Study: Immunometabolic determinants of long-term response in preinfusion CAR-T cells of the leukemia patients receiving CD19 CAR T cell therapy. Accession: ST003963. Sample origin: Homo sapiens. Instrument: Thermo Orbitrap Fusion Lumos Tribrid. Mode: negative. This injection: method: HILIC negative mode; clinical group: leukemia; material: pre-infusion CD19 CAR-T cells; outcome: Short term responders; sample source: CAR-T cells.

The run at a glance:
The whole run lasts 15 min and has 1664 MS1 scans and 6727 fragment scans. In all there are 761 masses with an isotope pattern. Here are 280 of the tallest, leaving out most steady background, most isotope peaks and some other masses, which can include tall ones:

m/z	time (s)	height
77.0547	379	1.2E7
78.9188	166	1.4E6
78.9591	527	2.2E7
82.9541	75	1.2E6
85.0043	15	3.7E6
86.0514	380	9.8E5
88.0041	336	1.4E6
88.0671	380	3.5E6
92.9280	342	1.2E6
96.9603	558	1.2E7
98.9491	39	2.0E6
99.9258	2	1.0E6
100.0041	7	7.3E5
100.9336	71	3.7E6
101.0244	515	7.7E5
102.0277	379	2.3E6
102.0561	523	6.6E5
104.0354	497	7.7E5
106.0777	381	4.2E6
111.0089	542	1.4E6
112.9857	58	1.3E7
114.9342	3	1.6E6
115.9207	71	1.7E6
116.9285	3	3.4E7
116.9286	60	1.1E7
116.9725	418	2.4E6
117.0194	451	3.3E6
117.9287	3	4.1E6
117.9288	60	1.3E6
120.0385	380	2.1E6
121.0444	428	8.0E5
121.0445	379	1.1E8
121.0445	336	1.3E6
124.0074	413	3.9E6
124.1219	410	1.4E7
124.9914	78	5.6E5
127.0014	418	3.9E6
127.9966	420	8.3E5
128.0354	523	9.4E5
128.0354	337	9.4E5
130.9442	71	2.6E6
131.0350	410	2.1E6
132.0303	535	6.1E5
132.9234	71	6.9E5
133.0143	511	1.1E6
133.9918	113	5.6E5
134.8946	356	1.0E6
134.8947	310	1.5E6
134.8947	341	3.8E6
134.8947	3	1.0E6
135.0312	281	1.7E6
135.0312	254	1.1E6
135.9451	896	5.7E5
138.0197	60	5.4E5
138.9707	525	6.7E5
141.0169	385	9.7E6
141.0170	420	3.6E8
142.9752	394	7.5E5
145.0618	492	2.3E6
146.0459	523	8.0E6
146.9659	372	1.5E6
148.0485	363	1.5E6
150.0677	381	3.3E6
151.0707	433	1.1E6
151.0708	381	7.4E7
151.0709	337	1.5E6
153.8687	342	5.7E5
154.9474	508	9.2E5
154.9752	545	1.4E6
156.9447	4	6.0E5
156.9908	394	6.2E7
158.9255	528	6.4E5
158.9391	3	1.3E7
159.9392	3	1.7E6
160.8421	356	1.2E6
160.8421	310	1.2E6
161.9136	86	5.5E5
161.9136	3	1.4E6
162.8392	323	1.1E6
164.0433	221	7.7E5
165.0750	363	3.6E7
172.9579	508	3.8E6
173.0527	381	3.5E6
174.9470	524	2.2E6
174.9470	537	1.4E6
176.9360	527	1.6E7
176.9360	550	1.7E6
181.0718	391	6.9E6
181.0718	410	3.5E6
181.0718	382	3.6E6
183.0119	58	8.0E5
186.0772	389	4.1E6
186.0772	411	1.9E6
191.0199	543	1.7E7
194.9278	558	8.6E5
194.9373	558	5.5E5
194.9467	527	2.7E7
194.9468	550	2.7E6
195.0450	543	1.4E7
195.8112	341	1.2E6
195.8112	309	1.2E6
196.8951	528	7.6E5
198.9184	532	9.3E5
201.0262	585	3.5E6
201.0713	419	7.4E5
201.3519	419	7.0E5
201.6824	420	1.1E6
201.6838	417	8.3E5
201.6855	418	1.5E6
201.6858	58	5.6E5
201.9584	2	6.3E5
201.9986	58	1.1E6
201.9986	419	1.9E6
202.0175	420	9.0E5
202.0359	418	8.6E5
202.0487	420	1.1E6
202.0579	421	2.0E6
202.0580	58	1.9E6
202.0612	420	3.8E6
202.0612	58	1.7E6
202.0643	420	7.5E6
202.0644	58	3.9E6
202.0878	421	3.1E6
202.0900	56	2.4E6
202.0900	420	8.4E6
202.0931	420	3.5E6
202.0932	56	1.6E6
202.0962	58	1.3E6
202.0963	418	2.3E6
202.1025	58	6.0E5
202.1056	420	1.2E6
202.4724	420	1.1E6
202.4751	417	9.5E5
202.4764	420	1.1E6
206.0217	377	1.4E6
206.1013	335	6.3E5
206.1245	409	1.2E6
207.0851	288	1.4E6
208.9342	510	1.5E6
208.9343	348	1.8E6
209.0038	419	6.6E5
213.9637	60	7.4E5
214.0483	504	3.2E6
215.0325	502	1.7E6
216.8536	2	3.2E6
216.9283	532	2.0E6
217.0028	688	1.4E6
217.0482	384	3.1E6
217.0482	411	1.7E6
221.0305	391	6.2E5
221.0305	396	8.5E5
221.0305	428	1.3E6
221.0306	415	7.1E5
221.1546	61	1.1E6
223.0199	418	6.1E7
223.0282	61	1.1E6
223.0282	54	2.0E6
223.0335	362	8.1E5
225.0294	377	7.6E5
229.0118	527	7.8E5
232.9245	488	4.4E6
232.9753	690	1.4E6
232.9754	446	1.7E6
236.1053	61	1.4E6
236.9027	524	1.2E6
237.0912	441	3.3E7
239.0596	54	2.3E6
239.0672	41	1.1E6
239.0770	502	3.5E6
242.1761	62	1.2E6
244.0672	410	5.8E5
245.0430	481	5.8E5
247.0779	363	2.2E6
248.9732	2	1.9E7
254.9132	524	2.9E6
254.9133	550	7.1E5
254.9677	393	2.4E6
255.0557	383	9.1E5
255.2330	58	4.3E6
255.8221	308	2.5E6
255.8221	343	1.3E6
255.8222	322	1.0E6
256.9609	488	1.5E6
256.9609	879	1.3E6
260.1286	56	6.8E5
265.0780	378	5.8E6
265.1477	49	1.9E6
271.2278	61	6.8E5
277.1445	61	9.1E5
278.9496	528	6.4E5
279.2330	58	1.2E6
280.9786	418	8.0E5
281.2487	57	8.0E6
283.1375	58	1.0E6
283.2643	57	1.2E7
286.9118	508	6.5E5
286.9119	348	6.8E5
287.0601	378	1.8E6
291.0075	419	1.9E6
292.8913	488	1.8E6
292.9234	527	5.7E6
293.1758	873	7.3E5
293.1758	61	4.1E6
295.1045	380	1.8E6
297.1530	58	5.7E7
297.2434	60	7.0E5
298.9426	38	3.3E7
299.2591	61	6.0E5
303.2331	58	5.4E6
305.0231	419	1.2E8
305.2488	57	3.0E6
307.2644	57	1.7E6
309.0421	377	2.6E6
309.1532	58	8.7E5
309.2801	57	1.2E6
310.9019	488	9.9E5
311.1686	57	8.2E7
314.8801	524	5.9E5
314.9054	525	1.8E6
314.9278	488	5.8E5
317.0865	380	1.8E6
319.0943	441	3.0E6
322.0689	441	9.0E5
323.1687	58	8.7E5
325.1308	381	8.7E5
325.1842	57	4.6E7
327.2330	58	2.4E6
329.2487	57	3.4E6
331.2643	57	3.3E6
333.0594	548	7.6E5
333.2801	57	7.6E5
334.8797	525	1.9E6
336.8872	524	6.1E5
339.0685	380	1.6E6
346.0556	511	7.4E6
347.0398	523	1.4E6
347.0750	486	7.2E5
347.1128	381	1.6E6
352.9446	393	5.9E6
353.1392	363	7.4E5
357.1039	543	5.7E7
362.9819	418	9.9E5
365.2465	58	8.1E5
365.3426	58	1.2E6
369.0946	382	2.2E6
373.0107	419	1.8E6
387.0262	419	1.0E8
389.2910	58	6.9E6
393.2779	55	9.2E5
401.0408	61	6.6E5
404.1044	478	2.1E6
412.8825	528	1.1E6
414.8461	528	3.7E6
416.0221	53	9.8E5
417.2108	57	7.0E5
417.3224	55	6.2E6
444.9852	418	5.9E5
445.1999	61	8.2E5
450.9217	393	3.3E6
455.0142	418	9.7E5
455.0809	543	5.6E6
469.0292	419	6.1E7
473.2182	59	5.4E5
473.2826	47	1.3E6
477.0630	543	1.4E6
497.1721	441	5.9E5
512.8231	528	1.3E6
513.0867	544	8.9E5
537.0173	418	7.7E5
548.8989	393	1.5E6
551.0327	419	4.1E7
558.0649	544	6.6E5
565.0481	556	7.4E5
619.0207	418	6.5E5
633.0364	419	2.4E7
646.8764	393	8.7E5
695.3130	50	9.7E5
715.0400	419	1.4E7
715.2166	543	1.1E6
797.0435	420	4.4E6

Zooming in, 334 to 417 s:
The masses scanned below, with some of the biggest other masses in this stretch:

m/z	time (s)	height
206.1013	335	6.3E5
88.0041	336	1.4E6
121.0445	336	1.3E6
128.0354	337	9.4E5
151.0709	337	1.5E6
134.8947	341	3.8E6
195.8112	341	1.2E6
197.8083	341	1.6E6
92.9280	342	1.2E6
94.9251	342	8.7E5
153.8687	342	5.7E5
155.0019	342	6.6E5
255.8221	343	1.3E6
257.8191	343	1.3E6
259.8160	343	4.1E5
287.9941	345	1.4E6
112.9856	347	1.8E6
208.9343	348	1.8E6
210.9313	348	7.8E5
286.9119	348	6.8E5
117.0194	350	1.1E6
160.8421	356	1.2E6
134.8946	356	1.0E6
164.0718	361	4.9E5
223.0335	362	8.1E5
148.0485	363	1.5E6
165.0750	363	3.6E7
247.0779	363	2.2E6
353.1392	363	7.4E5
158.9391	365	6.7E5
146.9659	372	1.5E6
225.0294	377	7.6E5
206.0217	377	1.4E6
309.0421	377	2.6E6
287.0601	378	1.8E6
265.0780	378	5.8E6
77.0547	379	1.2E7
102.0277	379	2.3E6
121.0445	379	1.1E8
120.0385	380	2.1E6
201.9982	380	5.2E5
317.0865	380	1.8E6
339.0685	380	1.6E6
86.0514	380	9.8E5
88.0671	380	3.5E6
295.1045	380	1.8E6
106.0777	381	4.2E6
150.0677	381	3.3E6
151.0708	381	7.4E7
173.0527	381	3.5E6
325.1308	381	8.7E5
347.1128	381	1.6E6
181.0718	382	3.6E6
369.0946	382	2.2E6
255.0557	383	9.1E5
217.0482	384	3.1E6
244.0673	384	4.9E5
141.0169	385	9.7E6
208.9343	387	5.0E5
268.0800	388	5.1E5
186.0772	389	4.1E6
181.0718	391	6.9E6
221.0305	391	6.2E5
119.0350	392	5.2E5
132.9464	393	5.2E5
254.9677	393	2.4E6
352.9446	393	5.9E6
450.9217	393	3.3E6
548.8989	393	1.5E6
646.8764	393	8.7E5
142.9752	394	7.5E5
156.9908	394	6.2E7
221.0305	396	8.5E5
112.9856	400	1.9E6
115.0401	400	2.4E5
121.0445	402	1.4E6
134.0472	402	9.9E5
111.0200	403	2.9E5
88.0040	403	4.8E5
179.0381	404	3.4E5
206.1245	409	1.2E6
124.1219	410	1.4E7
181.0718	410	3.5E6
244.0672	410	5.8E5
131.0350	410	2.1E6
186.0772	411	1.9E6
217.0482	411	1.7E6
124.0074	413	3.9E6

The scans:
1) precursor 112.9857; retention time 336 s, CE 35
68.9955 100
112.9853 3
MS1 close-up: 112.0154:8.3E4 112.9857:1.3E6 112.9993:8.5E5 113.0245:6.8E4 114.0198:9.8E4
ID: [M-H]- of C2HF3O2, probably Trifluoroacetic acid, O=C(O)C(F)(F)F. This scan alone may not settle the call. Estimated probability 0.77.
Peak assignments: 112.9853 = precursor | 68.9955 = CF3-
Candidates for C2HF3O2 [M-H]-, with the chance of each: 77% Trifluoroacetic acid, O=C(O)C(F)(F)F | 23% other

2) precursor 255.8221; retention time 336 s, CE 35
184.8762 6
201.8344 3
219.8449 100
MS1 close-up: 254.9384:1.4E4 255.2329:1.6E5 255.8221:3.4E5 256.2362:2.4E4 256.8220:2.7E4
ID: Reads as inorganic or metal-containing ion. Estimated probability 0.80.

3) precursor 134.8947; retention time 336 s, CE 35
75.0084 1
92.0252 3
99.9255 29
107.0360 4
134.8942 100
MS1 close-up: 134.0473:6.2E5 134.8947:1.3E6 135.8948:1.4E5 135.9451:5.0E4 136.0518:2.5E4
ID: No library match. No confident formula.

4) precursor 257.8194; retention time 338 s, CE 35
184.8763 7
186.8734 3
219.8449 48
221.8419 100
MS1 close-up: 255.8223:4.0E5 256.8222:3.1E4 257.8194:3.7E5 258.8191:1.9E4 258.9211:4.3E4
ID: Reads as inorganic or metal-containing ion. Estimated probability 0.80.

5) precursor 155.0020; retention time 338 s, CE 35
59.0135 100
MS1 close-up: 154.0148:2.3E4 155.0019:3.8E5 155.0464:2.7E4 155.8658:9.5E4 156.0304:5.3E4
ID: Tentative composition C3H7O5S-. The call may need more than this one scan. Estimated probability 0.84.
Peak assignments: 59.0135 = C2H3O2-
Candidates for C3H8O5S [M-H]-, with the chance of each: 45% LLQ, O=S(=O)(O)CC(O)CO | 3% 2,2-dihydroxypropane-1-sulfonic acid, CC(O)(O)CS(=O)(=O)O | 52% other

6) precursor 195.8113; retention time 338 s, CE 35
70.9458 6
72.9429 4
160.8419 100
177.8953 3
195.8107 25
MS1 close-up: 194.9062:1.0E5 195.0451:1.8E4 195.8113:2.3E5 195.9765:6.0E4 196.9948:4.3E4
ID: Reads as inorganic or metal-containing ion. Estimated probability 0.80.

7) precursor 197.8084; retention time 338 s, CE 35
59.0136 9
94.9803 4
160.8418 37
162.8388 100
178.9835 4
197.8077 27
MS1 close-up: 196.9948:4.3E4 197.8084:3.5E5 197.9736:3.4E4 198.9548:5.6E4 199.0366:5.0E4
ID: Reads as inorganic or metal-containing ion. Estimated probability 0.80.

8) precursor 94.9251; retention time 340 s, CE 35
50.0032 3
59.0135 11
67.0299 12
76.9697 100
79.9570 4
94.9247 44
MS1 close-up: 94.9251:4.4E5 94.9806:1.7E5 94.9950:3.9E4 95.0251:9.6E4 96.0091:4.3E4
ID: Reads as inorganic or metal-containing ion. Estimated probability 0.80.

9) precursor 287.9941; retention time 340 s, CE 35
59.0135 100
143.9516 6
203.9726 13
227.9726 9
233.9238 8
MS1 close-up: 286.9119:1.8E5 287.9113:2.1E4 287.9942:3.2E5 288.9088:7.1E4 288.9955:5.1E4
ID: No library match. Ranked ion formulas (unconfirmed): C8H8N3O5P2-, score 0.30. By mass alone: 59.0135 C2H3O2-.

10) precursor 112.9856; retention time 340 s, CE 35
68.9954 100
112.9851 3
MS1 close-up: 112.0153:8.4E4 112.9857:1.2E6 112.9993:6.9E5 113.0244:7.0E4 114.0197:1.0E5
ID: [M-H]- of C2HF3O2, probably Trifluoroacetic acid, O=C(O)C(F)(F)F. This scan alone may not settle the call. Estimated probability 0.77.
Peak assignments: 112.9851 = precursor | 68.9954 = CF3-
Candidates for C2HF3O2 [M-H]-, with the chance of each: 77% Trifluoroacetic acid, O=C(O)C(F)(F)F | 23% other

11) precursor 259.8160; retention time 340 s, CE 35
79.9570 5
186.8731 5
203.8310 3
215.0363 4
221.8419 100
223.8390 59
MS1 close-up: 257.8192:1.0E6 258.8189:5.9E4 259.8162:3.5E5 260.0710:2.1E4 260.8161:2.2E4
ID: Reads as inorganic or metal-containing ion. Estimated probability 0.80.

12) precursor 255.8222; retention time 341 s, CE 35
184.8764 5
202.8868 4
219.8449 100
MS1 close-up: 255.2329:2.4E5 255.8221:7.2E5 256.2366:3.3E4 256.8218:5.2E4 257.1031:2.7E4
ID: Reads as inorganic or metal-containing ion. Estimated probability 0.80.

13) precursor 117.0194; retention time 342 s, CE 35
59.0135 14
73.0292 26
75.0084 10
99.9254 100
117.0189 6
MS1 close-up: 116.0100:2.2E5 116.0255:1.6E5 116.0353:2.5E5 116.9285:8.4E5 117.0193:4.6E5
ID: [M-H]- of C4H6O4; best candidate, uncertain: Succinic acid, O=C(O)CCC(=O)O. The spectrum may be mixed.

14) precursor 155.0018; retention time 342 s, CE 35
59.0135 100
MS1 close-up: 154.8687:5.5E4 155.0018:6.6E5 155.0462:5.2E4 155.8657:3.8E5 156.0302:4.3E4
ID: Tentative composition C3H7O5S-. The call may need more than this one scan. Estimated probability 0.84.
Peak assignments: 59.0135 = C2H3O2-
Candidates for C3H8O5S [M-H]-, with the chance of each: 45% LLQ, O=S(=O)(O)CC(O)CO | 3% 2,2-dihydroxypropane-1-sulfonic acid, CC(O)(O)CS(=O)(=O)O | 52% other

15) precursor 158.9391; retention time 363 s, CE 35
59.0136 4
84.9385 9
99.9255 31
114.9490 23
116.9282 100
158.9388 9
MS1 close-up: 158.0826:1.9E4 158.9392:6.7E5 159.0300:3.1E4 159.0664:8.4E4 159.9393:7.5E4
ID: Reads as inorganic or metal-containing ion. Estimated probability 0.80.

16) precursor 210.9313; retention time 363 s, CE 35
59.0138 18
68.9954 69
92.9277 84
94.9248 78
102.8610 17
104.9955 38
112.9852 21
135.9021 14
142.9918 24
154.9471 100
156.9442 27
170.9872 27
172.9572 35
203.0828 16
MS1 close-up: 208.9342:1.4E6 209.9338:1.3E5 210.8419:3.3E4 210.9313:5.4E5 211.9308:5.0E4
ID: Reads as inorganic or metal-containing ion. Estimated probability 0.80.

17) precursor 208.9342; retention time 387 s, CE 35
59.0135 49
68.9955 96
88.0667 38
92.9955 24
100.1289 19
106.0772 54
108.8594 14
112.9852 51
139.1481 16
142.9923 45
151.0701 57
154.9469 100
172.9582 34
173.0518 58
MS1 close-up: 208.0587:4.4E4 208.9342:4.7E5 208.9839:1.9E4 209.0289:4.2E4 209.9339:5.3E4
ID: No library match. No confident formula. Neutral losses: HCl to 172.9582.

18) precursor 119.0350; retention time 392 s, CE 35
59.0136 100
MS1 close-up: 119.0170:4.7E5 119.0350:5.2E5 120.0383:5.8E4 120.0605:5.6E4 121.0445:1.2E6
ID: Ion formula C4H7O4-; adduct and structure open. This ion alone may not settle the call. Estimated probability 0.98. The spectrum may be mixed.
Peak assignments: 59.0136 = C2H3O2-

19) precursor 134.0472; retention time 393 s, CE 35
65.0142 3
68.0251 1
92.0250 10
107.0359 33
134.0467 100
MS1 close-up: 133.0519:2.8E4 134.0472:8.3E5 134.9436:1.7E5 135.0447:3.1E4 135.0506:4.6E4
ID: C5H5N5, seen as [M-H]-; assigned to Adenine, Nc1nc[nH]c2ncnc1-2. Estimated probability 0.95.
Peak assignments: 134.0467 = precursor | 107.0359 = C4H3N4- | 92.0250 = C4H2N3- | 65.0142 = C3HN2-
Candidates for C5H5N5 [M-H]-, with the chance of each: 95% Adenine, Nc1nc[nH]c2ncnc1-2 | 5% other

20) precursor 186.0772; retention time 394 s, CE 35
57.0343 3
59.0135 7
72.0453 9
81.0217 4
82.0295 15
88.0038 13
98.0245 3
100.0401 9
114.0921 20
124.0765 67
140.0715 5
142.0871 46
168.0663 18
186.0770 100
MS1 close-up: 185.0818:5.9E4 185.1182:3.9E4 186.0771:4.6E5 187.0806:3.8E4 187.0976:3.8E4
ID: Ion formula C8H12NO4-; adduct and structure open. Estimated probability 1.00.
Peak assignments: 186.0770 = precursor | 168.0663 = C8H10NO3- | 142.0871 = C7H12NO2- | 140.0715 = C7H10NO2- | 124.0765 = C7H10NO- | 114.0921 = C6H12NO- | 100.0401 = C4H6NO2- | 98.0245 = C4H4NO2- | 88.0038 = C2H2NO3- | 82.0295 = C4H4NO- | 72.0453 = C3H6NO- | 59.0135 = C2H3O2- | 57.0343 = C3H5O-

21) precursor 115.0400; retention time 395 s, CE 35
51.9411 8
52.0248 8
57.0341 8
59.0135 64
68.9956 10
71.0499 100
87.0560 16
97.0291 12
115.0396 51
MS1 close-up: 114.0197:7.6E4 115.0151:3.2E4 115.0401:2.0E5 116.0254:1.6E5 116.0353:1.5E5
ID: Ion formula C5H7O3-; adduct and structure open. Estimated probability 1.00.
Peak assignments: 115.0396 = precursor | 97.0291 = C5H5O2- | 71.0499 = C4H7O- | 59.0135 = C2H3O2- | 57.0341 = C3H5O-

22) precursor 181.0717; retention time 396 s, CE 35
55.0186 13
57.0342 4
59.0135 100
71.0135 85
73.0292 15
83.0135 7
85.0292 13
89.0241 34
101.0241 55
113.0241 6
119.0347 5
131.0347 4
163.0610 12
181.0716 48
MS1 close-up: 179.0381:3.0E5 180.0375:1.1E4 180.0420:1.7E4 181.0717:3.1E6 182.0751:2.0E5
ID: Level 3: C6H14O6 | [M-H]- | Mannitol or isomer | OCC(O)C(O)C(O)C(O)CO.
Peak assignments: 181.0716 = precursor | 163.0610 = C6H11O5- | 131.0347 = C5H7O4- | 119.0347 = C4H7O4- | 113.0241 = C5H5O3- | 101.0241 = C4H5O3- | 89.0241 = C3H5O3- | 85.0292 = C4H5O2- | 83.0135 = C4H3O2- | 73.0292 = C3H5O2- | 71.0135 = C3H3O2- | 59.0135 = C2H3O2- | 57.0342 = C3H5O- | 55.0186 = C3H3O-

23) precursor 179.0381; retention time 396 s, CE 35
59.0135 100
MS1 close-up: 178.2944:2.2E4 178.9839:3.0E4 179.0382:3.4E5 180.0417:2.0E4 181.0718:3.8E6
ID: Tentative composition C6H11O4S-. Estimated probability 0.54.
Peak assignments: 59.0135 = C2H3O2-

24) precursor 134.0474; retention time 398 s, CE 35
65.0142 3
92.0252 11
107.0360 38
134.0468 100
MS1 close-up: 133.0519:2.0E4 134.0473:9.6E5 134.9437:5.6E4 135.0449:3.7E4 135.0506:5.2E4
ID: C5H5N5, seen as [M-H]-; assigned to Adenine, Nc1nc[nH]c2ncnc1-2. Estimated probability 0.95.
Peak assignments: 134.0468 = precursor | 107.0360 = C4H3N4- | 92.0252 = C4H2N3- | 65.0142 = C3HN2-
Candidates for C5H5N5 [M-H]-, with the chance of each: 95% Adenine, Nc1nc[nH]c2ncnc1-2 | 5% other

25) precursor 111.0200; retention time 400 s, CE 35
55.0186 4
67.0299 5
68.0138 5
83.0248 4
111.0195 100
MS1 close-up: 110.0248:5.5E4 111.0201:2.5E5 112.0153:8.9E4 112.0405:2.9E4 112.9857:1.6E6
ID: Ion C4H3N2O2-, likely [M-H]- of C4H4N2O2; structure open. Estimated probability 0.98.
Peak assignments: 111.0195 = precursor | 83.0248 = C3H3N2O- | 68.0138 = C3H2NO- | 67.0299 = C3H3N2- | 55.0186 = C3H3O-
Candidates for C4H4N2O2 [M-H]-, with the chance of each: 32% Uracil, O=c1cc[nH]c(=O)[nH]1 | 68% other

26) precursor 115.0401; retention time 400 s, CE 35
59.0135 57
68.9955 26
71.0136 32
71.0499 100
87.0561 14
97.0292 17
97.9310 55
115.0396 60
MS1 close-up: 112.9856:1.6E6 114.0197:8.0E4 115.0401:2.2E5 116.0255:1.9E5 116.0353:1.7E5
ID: Ion formula C5H7O3-; adduct and structure open. Estimated probability 1.00.
Peak assignments: 115.0396 = precursor | 97.0292 = C5H5O2- | 71.0499 = C4H7O- | 71.0136 = C3H3O2- | 59.0135 = C2H3O2-

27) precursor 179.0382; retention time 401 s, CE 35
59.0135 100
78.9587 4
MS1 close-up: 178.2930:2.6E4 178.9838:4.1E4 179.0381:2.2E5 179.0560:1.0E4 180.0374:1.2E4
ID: Tentative composition C6H11O4S-. Estimated probability 0.54.
Peak assignments: 59.0135 = C2H3O2-

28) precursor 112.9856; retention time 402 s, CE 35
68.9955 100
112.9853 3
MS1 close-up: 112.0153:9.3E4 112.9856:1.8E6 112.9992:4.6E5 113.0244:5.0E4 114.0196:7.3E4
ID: [M-H]- of C2HF3O2, probably Trifluoroacetic acid, O=C(O)C(F)(F)F. This scan alone may not settle the call. Estimated probability 0.77.
Peak assignments: 112.9853 = precursor | 68.9955 = CF3-
Candidates for C2HF3O2 [M-H]-, with the chance of each: 77% Trifluoroacetic acid, O=C(O)C(F)(F)F | 23% other

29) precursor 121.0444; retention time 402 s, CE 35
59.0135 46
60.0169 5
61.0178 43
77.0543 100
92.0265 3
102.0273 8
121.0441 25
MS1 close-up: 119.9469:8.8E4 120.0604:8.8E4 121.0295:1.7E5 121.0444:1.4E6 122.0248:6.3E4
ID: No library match. No confident formula. Neutral losses: CO2 to 77.0543.

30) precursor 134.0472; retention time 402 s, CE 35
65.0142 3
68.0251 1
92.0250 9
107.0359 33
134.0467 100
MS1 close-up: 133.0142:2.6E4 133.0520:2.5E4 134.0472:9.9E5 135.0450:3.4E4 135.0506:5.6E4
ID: Putatively Adenine (C5H5N5, [M-H]-): n1c[nH]c2ncnc(N)c12.
Peak assignments: 134.0467 = precursor | 107.0359 = C4H3N4- | 92.0250 = C4H2N3- | 65.0142 = C3HN2-

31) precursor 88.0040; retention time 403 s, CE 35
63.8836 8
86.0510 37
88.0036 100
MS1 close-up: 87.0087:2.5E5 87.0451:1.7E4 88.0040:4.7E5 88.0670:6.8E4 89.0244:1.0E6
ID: Ion formula C2H2NO3-; adduct and structure open. This scan alone may not settle the call.

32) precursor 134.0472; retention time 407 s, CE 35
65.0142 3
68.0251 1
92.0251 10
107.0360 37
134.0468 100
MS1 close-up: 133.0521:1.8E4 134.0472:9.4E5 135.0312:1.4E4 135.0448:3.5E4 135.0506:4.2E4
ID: C5H5N5, seen as [M-H]-; assigned to Adenine, Nc1nc[nH]c2ncnc1-2. Estimated probability 0.95.
Peak assignments: 134.0468 = precursor | 107.0360 = C4H3N4- | 92.0251 = C4H2N3- | 65.0142 = C3HN2-
Candidates for C5H5N5 [M-H]-, with the chance of each: 95% Adenine, Nc1nc[nH]c2ncnc1-2 | 5% other

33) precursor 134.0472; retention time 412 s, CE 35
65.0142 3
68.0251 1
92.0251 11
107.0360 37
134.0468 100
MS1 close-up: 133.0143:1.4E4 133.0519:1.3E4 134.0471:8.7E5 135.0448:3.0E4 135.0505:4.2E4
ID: C5H5N5, seen as [M-H]-; assigned to Adenine, Nc1nc[nH]c2ncnc1-2. Estimated probability 0.95.
Peak assignments: 134.0468 = precursor | 107.0360 = C4H3N4- | 92.0251 = C4H2N3- | 65.0142 = C3HN2-
Candidates for C5H5N5 [M-H]-, with the chance of each: 95% Adenine, Nc1nc[nH]c2ncnc1-2 | 5% other

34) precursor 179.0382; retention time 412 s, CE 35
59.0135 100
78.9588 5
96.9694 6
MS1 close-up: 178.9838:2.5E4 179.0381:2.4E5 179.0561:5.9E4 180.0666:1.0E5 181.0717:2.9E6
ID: Tentative composition C6H11O4S-. Estimated probability 0.54.
Peak assignments: 59.0135 = C2H3O2-

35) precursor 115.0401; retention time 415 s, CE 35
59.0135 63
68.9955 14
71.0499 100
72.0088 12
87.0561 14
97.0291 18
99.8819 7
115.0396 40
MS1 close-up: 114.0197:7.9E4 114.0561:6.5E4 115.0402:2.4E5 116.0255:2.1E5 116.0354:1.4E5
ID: Ion formula C5H7O3-; adduct and structure open. Estimated probability 1.00.
Peak assignments: 115.0396 = precursor | 97.0291 = C5H5O2- | 71.0499 = C4H7O- | 59.0135 = C2H3O2-

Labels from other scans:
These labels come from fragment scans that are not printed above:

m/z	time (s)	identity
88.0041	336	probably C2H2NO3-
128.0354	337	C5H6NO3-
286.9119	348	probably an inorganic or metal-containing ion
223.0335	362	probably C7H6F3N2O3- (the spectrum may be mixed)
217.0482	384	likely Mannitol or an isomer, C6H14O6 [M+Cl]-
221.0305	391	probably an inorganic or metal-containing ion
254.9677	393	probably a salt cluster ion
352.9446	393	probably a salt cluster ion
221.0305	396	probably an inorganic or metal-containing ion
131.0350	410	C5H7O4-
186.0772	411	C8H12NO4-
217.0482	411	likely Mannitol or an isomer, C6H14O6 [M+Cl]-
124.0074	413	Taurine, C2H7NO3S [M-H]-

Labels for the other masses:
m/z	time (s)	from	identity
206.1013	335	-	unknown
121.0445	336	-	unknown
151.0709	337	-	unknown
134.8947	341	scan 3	unknown
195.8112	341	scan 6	probably an inorganic or metal-containing ion
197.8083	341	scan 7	probably an inorganic or metal-containing ion
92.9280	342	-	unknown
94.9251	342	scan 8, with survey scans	probably an isotope peak of 92.9280
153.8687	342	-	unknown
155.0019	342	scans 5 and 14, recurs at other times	tentatively C3H7O5S- (perhaps background, or a peak's tail)
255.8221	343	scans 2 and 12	probably an inorganic or metal-containing ion
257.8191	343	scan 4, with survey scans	probably an isotope peak of 255.8221
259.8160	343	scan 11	probably an inorganic or metal-containing ion
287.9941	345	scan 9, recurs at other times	unknown (perhaps background, or a peak's tail)
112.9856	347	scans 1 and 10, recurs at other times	likely Trifluoroacetic acid, C2HF3O2 [M-H]-, usually a lab contaminant (perhaps background, or a peak's tail)
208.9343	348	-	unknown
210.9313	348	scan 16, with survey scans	probably an isotope peak of 208.9343
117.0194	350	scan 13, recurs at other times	tentatively Succinic acid, C4H6O4 [M-H]- (the spectrum may be mixed) (perhaps background, or a peak's tail)
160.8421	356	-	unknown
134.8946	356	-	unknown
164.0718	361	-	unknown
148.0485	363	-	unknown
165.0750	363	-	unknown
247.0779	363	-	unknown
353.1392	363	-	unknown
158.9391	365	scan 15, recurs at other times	probably an inorganic or metal-containing ion (perhaps background, or a peak's tail)
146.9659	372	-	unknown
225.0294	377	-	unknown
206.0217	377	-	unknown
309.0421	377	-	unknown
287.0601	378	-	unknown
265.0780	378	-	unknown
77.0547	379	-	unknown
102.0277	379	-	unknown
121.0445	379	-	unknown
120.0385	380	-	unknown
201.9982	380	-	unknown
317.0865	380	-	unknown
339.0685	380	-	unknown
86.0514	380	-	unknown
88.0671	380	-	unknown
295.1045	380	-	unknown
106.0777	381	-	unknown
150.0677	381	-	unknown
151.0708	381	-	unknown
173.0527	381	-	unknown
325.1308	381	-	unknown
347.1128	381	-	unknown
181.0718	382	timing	probably [M-H]- of the molecule that gives 217.0482 (likely Mannitol or an isomer)
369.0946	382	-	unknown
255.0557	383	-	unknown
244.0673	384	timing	probably [M+NO3]- of the molecule that gives 217.0482 (likely Mannitol or an isomer)
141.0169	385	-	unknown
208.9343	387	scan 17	unknown
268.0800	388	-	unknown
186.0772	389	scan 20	C8H12NO4-
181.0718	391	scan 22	tentatively Mannitol or an isomer, C6H14O6 [M-H]-
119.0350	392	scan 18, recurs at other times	probably C4H7O4- (the spectrum may be mixed) (perhaps background, or a peak's tail)
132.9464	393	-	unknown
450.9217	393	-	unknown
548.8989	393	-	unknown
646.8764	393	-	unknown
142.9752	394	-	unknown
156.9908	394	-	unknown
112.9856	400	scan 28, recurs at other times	likely Trifluoroacetic acid, C2HF3O2 [M-H]-, usually a lab contaminant (perhaps background, or a peak's tail)
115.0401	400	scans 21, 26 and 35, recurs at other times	C5H7O3- (perhaps background, or a peak's tail)
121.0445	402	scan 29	unknown
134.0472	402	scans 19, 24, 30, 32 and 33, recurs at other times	Adenine, C5H5N5 [M-H]- (perhaps background, or a peak's tail)
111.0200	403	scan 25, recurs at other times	probably C4H4N2O2 [M-H]- (perhaps background, or a peak's tail)
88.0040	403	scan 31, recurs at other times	probably C2H2NO3- (perhaps background, or a peak's tail)
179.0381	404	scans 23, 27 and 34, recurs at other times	tentatively C6H11O4S- (perhaps background, or a peak's tail)
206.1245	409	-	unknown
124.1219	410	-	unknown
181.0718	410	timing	probably [M-H]- of the molecule that gives 217.0482 (likely Mannitol or an isomer)
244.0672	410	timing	probably [M+NO3]- of the molecule that gives 217.0482 (likely Mannitol or an isomer)

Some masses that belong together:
- At 384 s, 3 masses probably come from one molecule, likely Mannitol or an isomer (C6H14O6): 217.0482 [M+Cl]-, 181.0718 [M-H]- and 244.0673 [M+NO3]-.
- At 411 s, 3 masses probably come from one molecule, likely Mannitol or an isomer (C6H14O6): 217.0482 [M+Cl]-, 181.0718 [M-H]- and 244.0672 [M+NO3]-.